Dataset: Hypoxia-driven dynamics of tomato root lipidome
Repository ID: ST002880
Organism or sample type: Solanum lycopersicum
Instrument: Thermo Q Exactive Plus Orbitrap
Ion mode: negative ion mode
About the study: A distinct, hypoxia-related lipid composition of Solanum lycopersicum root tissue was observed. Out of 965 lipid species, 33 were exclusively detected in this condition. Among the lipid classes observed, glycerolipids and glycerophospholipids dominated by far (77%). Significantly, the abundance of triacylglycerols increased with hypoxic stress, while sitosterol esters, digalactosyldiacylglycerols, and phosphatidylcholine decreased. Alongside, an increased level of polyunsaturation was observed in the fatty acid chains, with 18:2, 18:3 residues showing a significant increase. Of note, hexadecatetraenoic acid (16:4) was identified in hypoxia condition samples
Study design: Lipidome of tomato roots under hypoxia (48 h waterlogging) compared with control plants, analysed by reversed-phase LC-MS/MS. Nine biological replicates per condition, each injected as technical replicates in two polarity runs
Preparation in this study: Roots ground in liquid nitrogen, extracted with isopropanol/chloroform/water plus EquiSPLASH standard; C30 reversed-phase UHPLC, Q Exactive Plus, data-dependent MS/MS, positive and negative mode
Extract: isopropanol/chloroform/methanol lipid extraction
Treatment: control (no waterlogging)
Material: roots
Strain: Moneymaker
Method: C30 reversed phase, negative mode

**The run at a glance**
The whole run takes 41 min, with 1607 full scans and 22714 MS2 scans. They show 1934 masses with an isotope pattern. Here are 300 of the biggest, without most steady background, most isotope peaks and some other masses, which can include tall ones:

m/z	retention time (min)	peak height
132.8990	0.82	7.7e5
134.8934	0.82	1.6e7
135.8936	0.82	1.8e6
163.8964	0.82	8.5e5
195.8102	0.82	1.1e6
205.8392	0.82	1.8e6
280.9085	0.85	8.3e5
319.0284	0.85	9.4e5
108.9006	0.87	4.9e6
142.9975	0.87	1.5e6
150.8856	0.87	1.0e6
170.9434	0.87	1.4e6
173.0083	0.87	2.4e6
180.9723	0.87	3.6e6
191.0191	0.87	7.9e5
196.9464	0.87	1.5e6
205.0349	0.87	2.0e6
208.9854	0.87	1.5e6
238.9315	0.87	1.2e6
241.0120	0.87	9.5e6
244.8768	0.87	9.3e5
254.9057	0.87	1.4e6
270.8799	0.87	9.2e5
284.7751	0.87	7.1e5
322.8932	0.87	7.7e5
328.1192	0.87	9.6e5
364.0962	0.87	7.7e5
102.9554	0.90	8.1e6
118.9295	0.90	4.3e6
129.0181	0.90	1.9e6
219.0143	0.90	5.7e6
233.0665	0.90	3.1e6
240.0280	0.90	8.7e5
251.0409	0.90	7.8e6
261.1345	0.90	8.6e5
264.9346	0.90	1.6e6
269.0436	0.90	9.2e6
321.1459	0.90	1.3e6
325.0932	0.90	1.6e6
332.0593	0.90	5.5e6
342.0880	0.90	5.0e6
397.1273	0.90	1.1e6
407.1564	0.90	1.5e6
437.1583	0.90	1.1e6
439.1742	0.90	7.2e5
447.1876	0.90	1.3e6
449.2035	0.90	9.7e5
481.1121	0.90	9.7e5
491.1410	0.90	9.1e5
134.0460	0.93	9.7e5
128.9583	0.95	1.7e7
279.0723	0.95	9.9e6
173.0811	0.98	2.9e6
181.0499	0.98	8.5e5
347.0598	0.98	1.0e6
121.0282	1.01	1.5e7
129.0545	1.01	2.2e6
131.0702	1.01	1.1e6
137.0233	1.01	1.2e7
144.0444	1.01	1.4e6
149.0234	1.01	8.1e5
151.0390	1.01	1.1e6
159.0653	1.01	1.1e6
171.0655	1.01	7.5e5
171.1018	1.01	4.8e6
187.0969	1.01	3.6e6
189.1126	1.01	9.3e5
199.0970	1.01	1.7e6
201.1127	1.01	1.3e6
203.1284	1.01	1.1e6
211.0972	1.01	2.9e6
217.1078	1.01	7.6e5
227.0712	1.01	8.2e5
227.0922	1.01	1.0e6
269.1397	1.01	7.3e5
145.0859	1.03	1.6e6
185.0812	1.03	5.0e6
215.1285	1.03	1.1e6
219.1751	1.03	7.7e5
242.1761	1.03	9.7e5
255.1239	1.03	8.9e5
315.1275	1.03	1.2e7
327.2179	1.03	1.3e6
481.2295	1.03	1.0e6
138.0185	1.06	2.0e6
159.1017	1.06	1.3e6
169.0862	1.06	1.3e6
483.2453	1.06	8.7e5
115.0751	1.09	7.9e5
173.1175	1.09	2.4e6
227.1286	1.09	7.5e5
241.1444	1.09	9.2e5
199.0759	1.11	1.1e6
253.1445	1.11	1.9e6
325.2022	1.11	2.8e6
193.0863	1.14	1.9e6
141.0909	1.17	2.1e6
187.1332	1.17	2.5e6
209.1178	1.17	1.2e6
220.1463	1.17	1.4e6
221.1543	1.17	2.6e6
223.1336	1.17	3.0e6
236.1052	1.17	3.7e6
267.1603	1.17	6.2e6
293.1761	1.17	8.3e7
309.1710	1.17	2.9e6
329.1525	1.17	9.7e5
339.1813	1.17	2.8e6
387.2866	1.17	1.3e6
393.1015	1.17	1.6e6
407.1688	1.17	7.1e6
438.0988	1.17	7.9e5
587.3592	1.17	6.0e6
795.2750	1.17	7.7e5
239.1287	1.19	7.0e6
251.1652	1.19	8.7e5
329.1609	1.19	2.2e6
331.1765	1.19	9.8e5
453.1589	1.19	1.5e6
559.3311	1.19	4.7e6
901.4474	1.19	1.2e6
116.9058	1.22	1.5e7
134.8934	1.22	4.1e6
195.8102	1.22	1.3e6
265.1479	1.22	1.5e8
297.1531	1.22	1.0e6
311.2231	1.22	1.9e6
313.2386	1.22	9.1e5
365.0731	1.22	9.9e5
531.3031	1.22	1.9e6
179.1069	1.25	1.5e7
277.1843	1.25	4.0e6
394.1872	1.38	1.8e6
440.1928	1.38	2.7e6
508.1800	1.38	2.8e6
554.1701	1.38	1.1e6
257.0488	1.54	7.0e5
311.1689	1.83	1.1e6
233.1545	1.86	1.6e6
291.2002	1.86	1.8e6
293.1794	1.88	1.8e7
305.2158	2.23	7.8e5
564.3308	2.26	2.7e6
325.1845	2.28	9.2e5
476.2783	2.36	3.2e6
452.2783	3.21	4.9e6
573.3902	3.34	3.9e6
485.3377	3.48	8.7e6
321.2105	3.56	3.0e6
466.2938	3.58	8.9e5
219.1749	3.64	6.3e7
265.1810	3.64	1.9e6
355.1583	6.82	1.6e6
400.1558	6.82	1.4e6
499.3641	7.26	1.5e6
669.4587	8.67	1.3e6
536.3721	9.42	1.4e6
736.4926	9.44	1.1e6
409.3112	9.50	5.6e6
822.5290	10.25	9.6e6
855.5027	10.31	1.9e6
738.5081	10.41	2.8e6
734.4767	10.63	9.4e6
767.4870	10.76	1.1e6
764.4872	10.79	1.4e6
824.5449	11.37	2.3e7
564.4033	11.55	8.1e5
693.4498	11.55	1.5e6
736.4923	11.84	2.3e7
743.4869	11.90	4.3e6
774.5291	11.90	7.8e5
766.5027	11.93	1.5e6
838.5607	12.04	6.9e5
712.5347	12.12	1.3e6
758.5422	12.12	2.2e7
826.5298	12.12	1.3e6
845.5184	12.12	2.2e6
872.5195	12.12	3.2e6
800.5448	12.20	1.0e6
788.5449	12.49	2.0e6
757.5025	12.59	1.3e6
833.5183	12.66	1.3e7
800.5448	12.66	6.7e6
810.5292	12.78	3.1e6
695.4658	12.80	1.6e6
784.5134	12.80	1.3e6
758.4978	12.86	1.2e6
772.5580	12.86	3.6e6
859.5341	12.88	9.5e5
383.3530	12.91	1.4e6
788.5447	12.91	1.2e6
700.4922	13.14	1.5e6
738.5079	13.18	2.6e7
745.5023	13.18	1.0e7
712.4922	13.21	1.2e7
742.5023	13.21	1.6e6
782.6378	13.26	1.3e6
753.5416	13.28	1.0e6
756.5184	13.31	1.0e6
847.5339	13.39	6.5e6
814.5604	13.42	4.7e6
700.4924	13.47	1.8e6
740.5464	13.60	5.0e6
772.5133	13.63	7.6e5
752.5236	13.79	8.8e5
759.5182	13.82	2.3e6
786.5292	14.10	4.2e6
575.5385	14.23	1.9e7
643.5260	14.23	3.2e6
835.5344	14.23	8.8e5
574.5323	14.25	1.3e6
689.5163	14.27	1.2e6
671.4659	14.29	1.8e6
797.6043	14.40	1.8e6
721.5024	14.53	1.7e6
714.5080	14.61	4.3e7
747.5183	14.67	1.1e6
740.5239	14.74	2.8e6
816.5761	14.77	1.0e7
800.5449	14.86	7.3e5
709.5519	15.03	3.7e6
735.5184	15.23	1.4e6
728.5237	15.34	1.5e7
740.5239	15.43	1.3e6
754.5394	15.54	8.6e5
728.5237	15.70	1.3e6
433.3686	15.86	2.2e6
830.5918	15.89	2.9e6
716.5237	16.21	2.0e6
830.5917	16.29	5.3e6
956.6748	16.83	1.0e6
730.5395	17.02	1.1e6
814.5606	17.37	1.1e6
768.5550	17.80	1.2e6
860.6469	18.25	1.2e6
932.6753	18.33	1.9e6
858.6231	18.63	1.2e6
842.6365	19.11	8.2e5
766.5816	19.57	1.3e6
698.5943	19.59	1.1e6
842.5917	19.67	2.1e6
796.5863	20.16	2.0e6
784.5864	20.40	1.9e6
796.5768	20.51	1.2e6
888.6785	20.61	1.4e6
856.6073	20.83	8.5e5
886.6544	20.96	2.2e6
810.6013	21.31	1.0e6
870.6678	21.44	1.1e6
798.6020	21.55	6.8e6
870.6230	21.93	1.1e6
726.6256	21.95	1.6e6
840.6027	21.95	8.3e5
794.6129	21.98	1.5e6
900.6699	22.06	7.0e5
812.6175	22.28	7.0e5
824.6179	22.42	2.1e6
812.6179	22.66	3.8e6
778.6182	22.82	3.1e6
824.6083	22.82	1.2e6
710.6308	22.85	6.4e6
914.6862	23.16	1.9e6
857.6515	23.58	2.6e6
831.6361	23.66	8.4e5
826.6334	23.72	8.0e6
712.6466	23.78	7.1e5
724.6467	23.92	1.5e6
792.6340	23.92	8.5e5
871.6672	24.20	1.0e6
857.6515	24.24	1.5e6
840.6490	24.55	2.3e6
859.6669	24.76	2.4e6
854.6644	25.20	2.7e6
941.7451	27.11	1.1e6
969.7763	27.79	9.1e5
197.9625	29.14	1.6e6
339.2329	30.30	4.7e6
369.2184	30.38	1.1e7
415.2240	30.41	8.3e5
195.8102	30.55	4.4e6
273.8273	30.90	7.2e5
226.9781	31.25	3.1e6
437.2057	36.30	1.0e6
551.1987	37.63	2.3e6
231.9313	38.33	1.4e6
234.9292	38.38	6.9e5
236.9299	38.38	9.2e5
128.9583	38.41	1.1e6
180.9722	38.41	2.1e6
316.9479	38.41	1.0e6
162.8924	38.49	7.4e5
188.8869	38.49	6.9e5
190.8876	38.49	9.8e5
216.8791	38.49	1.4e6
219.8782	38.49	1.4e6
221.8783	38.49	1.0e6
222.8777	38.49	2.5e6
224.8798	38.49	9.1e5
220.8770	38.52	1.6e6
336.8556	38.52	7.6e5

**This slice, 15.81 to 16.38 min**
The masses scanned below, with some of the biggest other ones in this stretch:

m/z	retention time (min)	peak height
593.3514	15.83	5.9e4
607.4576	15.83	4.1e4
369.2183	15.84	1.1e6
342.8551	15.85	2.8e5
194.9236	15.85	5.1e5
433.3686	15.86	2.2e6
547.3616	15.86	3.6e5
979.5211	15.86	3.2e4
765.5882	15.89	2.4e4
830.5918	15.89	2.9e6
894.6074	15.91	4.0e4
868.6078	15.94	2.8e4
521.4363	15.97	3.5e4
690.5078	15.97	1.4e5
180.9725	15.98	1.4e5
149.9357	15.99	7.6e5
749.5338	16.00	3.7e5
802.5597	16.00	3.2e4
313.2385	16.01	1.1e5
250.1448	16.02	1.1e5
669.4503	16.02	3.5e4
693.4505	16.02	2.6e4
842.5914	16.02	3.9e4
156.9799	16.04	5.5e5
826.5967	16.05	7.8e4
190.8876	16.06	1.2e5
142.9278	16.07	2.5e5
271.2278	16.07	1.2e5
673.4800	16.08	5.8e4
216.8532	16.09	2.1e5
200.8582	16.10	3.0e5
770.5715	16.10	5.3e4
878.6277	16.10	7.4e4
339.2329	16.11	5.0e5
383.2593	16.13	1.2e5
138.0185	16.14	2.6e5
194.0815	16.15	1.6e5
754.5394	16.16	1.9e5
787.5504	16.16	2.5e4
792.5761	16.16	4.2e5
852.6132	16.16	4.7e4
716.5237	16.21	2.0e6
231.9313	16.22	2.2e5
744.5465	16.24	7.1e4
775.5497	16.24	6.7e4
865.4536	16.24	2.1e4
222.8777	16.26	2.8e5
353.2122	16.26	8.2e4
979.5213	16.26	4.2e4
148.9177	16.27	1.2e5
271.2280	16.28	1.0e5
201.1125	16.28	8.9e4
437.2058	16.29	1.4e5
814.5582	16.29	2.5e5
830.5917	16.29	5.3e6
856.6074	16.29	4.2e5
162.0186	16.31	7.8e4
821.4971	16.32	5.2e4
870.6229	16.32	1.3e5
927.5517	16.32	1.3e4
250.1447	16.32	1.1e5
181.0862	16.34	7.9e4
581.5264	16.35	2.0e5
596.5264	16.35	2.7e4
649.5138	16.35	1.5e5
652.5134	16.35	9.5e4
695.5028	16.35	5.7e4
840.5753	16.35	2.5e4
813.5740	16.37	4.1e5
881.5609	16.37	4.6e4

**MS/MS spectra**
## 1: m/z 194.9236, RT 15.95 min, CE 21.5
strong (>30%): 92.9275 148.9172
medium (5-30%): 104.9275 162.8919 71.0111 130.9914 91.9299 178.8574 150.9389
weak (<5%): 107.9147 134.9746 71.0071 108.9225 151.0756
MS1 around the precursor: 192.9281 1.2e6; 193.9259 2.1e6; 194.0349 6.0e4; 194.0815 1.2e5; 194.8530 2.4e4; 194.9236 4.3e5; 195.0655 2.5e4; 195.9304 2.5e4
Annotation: Likely inorganic or metal-containing ion. Confidence 0.80.

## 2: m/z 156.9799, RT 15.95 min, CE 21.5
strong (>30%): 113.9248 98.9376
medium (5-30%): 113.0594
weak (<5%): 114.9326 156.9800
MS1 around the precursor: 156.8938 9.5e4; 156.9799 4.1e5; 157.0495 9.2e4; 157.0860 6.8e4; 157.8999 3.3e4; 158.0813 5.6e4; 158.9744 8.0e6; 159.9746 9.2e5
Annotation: Likely inorganic or metal-containing ion. Confidence 0.80.

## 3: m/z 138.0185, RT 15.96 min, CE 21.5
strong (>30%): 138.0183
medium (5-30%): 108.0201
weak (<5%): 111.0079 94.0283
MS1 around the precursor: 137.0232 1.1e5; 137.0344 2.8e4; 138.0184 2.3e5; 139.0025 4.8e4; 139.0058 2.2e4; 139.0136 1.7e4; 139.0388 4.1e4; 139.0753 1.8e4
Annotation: Likely inorganic or metal-containing ion. This scan alone may not settle the call. Confidence 0.78.

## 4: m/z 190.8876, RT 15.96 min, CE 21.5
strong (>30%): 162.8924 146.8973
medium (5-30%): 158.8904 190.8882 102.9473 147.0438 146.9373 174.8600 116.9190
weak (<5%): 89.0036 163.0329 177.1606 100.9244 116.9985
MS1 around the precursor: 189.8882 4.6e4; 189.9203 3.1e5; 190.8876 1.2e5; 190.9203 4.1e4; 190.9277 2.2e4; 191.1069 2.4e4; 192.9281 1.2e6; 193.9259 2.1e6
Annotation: Likely inorganic or metal-containing ion. Confidence 0.80. The spectrum may be mixed.

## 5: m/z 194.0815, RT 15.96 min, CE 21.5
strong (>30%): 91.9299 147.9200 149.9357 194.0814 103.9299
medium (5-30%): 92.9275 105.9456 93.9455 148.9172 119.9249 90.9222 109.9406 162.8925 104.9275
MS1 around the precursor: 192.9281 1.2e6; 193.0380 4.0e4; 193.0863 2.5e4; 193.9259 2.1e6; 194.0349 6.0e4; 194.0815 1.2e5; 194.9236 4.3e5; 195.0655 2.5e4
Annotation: Likely inorganic or metal-containing ion. Confidence 0.80. The spectrum may be mixed.

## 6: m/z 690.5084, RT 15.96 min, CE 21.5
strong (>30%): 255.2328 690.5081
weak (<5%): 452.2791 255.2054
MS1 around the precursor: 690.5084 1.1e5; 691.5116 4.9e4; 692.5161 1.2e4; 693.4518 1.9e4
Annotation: The ion is C37H73NO8P-. Confidence 1.00. Likely class: Glycerophospholipids.
Peak assignments:
255.2328 C16H31O2-
452.2791 C21H43NO7P-
690.5081 C37H73NO8P- (precursor)

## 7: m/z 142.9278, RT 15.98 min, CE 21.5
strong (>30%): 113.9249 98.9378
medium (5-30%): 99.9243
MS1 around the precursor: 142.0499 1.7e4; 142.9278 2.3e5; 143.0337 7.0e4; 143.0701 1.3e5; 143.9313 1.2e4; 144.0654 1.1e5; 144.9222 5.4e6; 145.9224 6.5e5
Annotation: Likely inorganic or metal-containing ion. Confidence 0.80.

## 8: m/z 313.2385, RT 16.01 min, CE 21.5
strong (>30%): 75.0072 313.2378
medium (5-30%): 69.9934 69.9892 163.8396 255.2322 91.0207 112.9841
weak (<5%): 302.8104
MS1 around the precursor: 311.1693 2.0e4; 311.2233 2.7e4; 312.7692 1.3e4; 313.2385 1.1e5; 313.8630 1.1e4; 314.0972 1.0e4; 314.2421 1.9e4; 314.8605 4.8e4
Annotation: Likely formula C18H34O4 ([M-H]-, ion C18H33O4-). Much of the strong signal is not assigned to this ion.

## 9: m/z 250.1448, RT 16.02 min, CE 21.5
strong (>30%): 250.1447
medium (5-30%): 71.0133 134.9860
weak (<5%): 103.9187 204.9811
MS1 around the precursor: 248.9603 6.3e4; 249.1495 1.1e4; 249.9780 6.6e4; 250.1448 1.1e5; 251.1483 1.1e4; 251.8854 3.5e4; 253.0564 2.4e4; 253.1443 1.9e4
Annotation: Likely inorganic or metal-containing ion. This scan alone may not settle the call. Confidence 0.78.

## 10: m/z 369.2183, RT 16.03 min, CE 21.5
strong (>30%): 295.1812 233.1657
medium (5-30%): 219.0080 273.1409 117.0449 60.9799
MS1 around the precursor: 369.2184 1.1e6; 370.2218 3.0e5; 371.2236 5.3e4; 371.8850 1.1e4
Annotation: Ion formula probably C22H29N2O3-. Confidence 0.68.
Peak assignments:
117.0449 C7H5N2-
233.1657 C14H21N2O-
295.1812 C19H23N2O-

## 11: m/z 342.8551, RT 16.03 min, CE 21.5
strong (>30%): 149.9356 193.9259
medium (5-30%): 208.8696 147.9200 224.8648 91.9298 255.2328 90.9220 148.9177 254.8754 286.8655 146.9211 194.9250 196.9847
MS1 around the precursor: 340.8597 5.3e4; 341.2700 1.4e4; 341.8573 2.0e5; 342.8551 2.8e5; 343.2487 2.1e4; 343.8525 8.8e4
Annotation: Likely inorganic or metal-containing ion. Confidence 0.80.

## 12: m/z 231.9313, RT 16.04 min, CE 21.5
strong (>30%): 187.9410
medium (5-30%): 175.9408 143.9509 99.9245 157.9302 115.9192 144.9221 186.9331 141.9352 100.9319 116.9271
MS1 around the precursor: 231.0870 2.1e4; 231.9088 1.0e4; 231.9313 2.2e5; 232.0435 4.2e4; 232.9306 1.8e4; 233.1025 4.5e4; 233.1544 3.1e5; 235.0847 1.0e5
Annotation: Likely inorganic or metal-containing ion. Confidence 0.80.

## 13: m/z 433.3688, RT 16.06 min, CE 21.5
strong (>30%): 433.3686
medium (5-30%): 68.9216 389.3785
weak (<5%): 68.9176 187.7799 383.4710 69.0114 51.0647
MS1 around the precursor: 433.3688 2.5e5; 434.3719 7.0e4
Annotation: Ion formula probably C28H49O3-.

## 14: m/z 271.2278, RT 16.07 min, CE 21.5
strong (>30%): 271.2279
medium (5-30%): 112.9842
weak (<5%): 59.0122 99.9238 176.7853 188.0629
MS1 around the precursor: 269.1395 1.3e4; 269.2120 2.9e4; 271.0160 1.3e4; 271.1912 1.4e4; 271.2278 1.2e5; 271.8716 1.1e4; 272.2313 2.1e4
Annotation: Ion formula probably C16H31O3-.

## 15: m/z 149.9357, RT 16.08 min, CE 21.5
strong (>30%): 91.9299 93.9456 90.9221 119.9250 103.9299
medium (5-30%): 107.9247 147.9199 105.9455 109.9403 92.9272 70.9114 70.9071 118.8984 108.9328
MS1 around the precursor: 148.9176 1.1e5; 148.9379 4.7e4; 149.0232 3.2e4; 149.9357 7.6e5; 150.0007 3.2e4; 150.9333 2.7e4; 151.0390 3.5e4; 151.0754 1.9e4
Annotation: Likely inorganic or metal-containing ion. Confidence 0.80.

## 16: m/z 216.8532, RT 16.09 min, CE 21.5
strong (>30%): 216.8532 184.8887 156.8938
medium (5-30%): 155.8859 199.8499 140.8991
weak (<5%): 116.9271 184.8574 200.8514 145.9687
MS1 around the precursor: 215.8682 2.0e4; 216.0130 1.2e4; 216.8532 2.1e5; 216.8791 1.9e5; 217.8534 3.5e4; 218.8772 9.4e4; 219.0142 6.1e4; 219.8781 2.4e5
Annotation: Likely inorganic or metal-containing ion. Confidence 0.80.

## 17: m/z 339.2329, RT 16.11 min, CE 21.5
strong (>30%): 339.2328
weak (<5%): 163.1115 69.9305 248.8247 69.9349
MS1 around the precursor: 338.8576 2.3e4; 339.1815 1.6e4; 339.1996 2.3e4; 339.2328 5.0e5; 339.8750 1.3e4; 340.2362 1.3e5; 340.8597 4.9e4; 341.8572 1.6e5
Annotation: The ion is C23H31O2-. This scan alone may not settle the call.

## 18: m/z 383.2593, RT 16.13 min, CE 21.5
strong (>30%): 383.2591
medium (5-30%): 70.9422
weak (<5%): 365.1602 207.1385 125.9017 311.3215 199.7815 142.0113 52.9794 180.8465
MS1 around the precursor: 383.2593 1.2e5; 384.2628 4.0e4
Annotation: Ion formula probably C25H35O3-. This scan alone may not settle the call.

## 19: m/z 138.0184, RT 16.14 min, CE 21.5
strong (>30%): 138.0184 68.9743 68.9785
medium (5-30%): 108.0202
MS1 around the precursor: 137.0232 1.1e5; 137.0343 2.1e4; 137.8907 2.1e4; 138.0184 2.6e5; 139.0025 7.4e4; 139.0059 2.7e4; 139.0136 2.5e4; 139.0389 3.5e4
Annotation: Likely inorganic or metal-containing ion. This scan alone may not settle the call. Confidence 0.78.

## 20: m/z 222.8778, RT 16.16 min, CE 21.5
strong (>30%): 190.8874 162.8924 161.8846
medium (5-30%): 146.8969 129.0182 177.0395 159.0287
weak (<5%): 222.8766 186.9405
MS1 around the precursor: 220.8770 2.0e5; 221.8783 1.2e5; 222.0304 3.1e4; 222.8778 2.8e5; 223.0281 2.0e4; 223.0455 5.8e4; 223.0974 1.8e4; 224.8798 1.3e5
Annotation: Likely inorganic or metal-containing ion. Confidence 0.80.

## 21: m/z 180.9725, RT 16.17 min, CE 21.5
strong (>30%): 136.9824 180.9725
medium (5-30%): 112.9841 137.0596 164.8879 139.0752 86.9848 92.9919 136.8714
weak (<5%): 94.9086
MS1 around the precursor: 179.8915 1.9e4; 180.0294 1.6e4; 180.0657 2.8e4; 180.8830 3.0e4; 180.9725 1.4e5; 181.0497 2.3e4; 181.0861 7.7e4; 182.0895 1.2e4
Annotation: Likely inorganic or metal-containing ion. Confidence 0.80. The spectrum may be mixed.

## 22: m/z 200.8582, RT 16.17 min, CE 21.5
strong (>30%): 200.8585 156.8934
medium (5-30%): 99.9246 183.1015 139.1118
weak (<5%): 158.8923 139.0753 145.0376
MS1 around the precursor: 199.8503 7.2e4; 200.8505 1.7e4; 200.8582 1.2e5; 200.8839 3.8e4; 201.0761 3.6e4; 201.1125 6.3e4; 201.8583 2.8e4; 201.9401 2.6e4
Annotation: Likely inorganic or metal-containing ion. Confidence 0.80. The spectrum may be mixed.

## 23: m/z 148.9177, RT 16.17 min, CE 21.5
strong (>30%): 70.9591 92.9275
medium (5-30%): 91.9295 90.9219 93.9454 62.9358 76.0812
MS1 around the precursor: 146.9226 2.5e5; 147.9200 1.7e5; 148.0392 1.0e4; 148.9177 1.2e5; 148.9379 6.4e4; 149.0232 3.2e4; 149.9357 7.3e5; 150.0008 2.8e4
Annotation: Likely inorganic or metal-containing ion. Confidence 0.80.

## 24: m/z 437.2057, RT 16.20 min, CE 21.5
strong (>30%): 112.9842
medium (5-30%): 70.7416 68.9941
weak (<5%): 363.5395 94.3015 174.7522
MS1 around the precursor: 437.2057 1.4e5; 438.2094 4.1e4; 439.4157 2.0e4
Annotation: Ion formula probably C23H30N2NaO5-. Another ion of the same compound would help confirm this.

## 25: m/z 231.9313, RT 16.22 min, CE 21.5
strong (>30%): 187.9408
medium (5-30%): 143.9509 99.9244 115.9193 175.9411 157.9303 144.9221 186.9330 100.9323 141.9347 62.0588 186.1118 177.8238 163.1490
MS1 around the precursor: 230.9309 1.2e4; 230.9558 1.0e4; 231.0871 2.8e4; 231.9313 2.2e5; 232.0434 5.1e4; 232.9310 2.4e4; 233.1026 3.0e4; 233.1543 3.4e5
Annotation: Likely inorganic or metal-containing ion. Confidence 0.80.

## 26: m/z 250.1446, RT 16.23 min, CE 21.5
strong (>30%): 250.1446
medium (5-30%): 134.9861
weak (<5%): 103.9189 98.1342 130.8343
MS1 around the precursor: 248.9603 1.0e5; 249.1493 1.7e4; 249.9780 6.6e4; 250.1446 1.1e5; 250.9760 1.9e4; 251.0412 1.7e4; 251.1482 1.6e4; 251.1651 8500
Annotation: Likely inorganic or metal-containing ion. This scan alone may not settle the call. Confidence 0.78.

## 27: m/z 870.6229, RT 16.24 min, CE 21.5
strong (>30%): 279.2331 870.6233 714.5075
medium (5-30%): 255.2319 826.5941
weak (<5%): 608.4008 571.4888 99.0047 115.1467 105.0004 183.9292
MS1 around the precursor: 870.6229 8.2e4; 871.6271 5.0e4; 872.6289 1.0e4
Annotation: A weak lead: PS 42:2, C48H90NO10P, [M-H]-. Confidence 0.60.
Peak assignments:
255.2319 C16H31O2-
279.2331 C18H31O2-
714.5075 C39H73NO8P-
826.5941 C46H85NO9P-
870.6233 C48H89NO10P- (precursor)

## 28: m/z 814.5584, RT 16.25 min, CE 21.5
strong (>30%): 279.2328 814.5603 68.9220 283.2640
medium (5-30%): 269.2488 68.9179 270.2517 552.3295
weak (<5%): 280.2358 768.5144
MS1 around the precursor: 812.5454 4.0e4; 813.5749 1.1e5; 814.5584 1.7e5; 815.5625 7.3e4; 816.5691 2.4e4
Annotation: Ion formula probably C42H82NNaO10P-. Another ion of the same compound would help confirm this. Confidence 0.85.
Peak assignments:
269.2488 C17H33O2-
279.2328 C18H31O2-
283.2640 C18H35O2-
814.5603 C42H82NNaO10P- (precursor)

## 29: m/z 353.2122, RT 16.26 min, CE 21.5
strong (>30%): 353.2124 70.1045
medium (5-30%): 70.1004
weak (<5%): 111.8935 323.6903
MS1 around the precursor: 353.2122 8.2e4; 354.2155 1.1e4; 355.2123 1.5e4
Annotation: Ion formula probably C23H29O3-. May be an in-source fragment.

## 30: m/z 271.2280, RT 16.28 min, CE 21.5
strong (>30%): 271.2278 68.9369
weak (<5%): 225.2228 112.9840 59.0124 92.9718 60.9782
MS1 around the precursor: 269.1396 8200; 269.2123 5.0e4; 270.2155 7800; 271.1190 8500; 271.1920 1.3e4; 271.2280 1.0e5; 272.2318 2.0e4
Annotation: Ion formula probably C16H31O3-. This scan alone may not settle the call.

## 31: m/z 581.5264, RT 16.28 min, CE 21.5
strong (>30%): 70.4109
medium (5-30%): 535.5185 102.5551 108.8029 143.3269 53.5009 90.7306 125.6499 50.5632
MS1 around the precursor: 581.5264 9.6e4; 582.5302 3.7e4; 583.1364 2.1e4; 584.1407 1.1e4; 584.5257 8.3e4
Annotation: Ion formula probably C35H69N2O4-. This scan alone may not settle the call. Much of the strong signal is not assigned to this ion.

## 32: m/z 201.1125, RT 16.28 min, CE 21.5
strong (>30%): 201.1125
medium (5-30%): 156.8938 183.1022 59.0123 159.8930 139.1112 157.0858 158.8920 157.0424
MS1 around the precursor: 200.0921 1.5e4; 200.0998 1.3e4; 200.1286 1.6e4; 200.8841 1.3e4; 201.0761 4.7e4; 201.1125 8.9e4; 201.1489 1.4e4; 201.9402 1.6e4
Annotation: Likely formula C10H18O4 ([M-H]-, ion C10H17O4-).

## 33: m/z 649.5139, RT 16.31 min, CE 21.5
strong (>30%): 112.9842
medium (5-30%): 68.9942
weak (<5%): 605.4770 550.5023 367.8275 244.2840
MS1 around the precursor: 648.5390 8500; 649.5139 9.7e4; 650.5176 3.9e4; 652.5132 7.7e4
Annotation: Likely inorganic or metal-containing ion. Confidence 0.65.

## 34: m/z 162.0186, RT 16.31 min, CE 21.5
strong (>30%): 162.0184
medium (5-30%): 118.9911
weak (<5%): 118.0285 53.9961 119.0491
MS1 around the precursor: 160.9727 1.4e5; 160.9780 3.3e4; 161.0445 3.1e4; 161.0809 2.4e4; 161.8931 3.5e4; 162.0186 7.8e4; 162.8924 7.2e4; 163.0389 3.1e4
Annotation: Likely inorganic or metal-containing ion. This scan alone may not settle the call. Confidence 0.78.

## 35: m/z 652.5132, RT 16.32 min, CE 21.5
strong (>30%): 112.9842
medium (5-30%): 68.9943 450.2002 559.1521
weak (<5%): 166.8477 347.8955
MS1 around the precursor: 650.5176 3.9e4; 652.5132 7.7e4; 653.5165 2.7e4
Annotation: Likely inorganic or metal-containing ion. Confidence 0.65.

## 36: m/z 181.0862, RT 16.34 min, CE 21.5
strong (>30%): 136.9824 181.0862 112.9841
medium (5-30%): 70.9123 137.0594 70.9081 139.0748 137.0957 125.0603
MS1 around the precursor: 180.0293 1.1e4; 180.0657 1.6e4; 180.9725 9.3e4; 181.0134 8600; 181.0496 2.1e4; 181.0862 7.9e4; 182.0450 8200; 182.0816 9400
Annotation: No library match. Formula: undetermined. The spectrum may be mixed.

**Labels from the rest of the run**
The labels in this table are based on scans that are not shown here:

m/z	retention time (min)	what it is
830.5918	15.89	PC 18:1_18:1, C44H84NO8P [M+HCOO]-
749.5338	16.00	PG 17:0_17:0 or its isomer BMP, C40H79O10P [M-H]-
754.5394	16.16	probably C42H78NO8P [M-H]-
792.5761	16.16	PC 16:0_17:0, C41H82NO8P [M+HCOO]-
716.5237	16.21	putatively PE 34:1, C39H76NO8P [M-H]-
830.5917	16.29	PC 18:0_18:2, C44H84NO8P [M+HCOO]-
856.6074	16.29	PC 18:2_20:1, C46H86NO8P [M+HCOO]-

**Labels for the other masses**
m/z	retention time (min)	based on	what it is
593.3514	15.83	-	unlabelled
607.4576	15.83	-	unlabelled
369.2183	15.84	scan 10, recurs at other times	tentatively C22H29N2O3- (perhaps background, or a peak's tail)
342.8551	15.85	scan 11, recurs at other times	probably an inorganic or metal-containing ion (perhaps background, or a peak's tail)
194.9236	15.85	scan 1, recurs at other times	probably an inorganic or metal-containing ion (perhaps background, or a peak's tail)
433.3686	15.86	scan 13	tentatively C28H49O3-
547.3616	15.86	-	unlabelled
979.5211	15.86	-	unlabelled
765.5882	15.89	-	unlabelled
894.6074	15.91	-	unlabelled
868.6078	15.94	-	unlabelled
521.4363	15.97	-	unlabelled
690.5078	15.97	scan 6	C37H73NO8P-
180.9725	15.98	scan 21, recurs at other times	probably an inorganic or metal-containing ion (perhaps background, or a peak's tail)
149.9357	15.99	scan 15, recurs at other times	probably an inorganic or metal-containing ion (perhaps background, or a peak's tail)
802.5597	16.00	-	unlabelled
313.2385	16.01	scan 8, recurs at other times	probably C18H34O4 [M-H]- (the spectrum may be mixed) (perhaps background, or a peak's tail)
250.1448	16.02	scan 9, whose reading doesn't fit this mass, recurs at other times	unlabelled (perhaps background, or a peak's tail)
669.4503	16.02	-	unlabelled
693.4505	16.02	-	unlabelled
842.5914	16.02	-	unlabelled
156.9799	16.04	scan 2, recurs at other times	probably an inorganic or metal-containing ion (perhaps background, or a peak's tail)
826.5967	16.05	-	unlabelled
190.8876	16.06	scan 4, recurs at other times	probably an inorganic or metal-containing ion (perhaps background, or a peak's tail)
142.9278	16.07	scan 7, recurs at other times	probably an inorganic or metal-containing ion (perhaps background, or a peak's tail)
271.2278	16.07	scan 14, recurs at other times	tentatively C16H31O3- (perhaps background, or a peak's tail)
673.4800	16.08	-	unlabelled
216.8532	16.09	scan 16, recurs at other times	probably an inorganic or metal-containing ion (perhaps background, or a peak's tail)
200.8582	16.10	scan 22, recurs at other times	probably an inorganic or metal-containing ion (perhaps background, or a peak's tail)
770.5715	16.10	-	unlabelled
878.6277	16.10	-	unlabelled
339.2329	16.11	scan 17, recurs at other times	probably C23H31O2- (perhaps background, or a peak's tail)
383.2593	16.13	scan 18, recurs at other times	tentatively C25H35O3- (perhaps background, or a peak's tail)
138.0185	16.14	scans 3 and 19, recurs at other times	probably an inorganic or metal-containing ion (perhaps background, or a peak's tail)
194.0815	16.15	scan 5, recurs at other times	probably an inorganic or metal-containing ion (perhaps background, or a peak's tail)
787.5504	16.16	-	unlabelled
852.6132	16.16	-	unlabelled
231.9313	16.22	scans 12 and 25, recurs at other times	probably an inorganic or metal-containing ion (perhaps background, or a peak's tail)
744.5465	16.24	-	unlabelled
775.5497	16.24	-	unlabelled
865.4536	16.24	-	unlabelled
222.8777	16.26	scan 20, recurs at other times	probably an inorganic or metal-containing ion (perhaps background, or a peak's tail)
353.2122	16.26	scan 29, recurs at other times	tentatively C23H29O3- (perhaps background, or a peak's tail)
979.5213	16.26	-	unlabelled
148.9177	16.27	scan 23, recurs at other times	probably an inorganic or metal-containing ion (perhaps background, or a peak's tail)
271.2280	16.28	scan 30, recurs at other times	tentatively C16H31O3- (perhaps background, or a peak's tail)
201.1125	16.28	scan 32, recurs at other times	probably C10H18O4 [M-H]- (perhaps background, or a peak's tail)
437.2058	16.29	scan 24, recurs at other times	tentatively C23H30N2NaO5- (perhaps background, or a peak's tail)
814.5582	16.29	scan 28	tentatively C42H82NNaO10P-
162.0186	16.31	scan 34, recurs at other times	probably an inorganic or metal-containing ion (perhaps background, or a peak's tail)
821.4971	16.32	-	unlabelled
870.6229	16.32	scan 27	tentatively PS 42:2, C48H90NO10P [M-H]-
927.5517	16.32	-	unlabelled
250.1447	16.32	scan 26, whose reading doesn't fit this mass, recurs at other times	unlabelled (perhaps background, or a peak's tail)
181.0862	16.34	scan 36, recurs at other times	unlabelled (perhaps background, or a peak's tail)
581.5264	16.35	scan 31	tentatively C35H69N2O4- (the spectrum may be mixed)
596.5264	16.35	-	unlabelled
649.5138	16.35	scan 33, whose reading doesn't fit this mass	unlabelled
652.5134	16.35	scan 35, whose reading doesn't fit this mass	unlabelled
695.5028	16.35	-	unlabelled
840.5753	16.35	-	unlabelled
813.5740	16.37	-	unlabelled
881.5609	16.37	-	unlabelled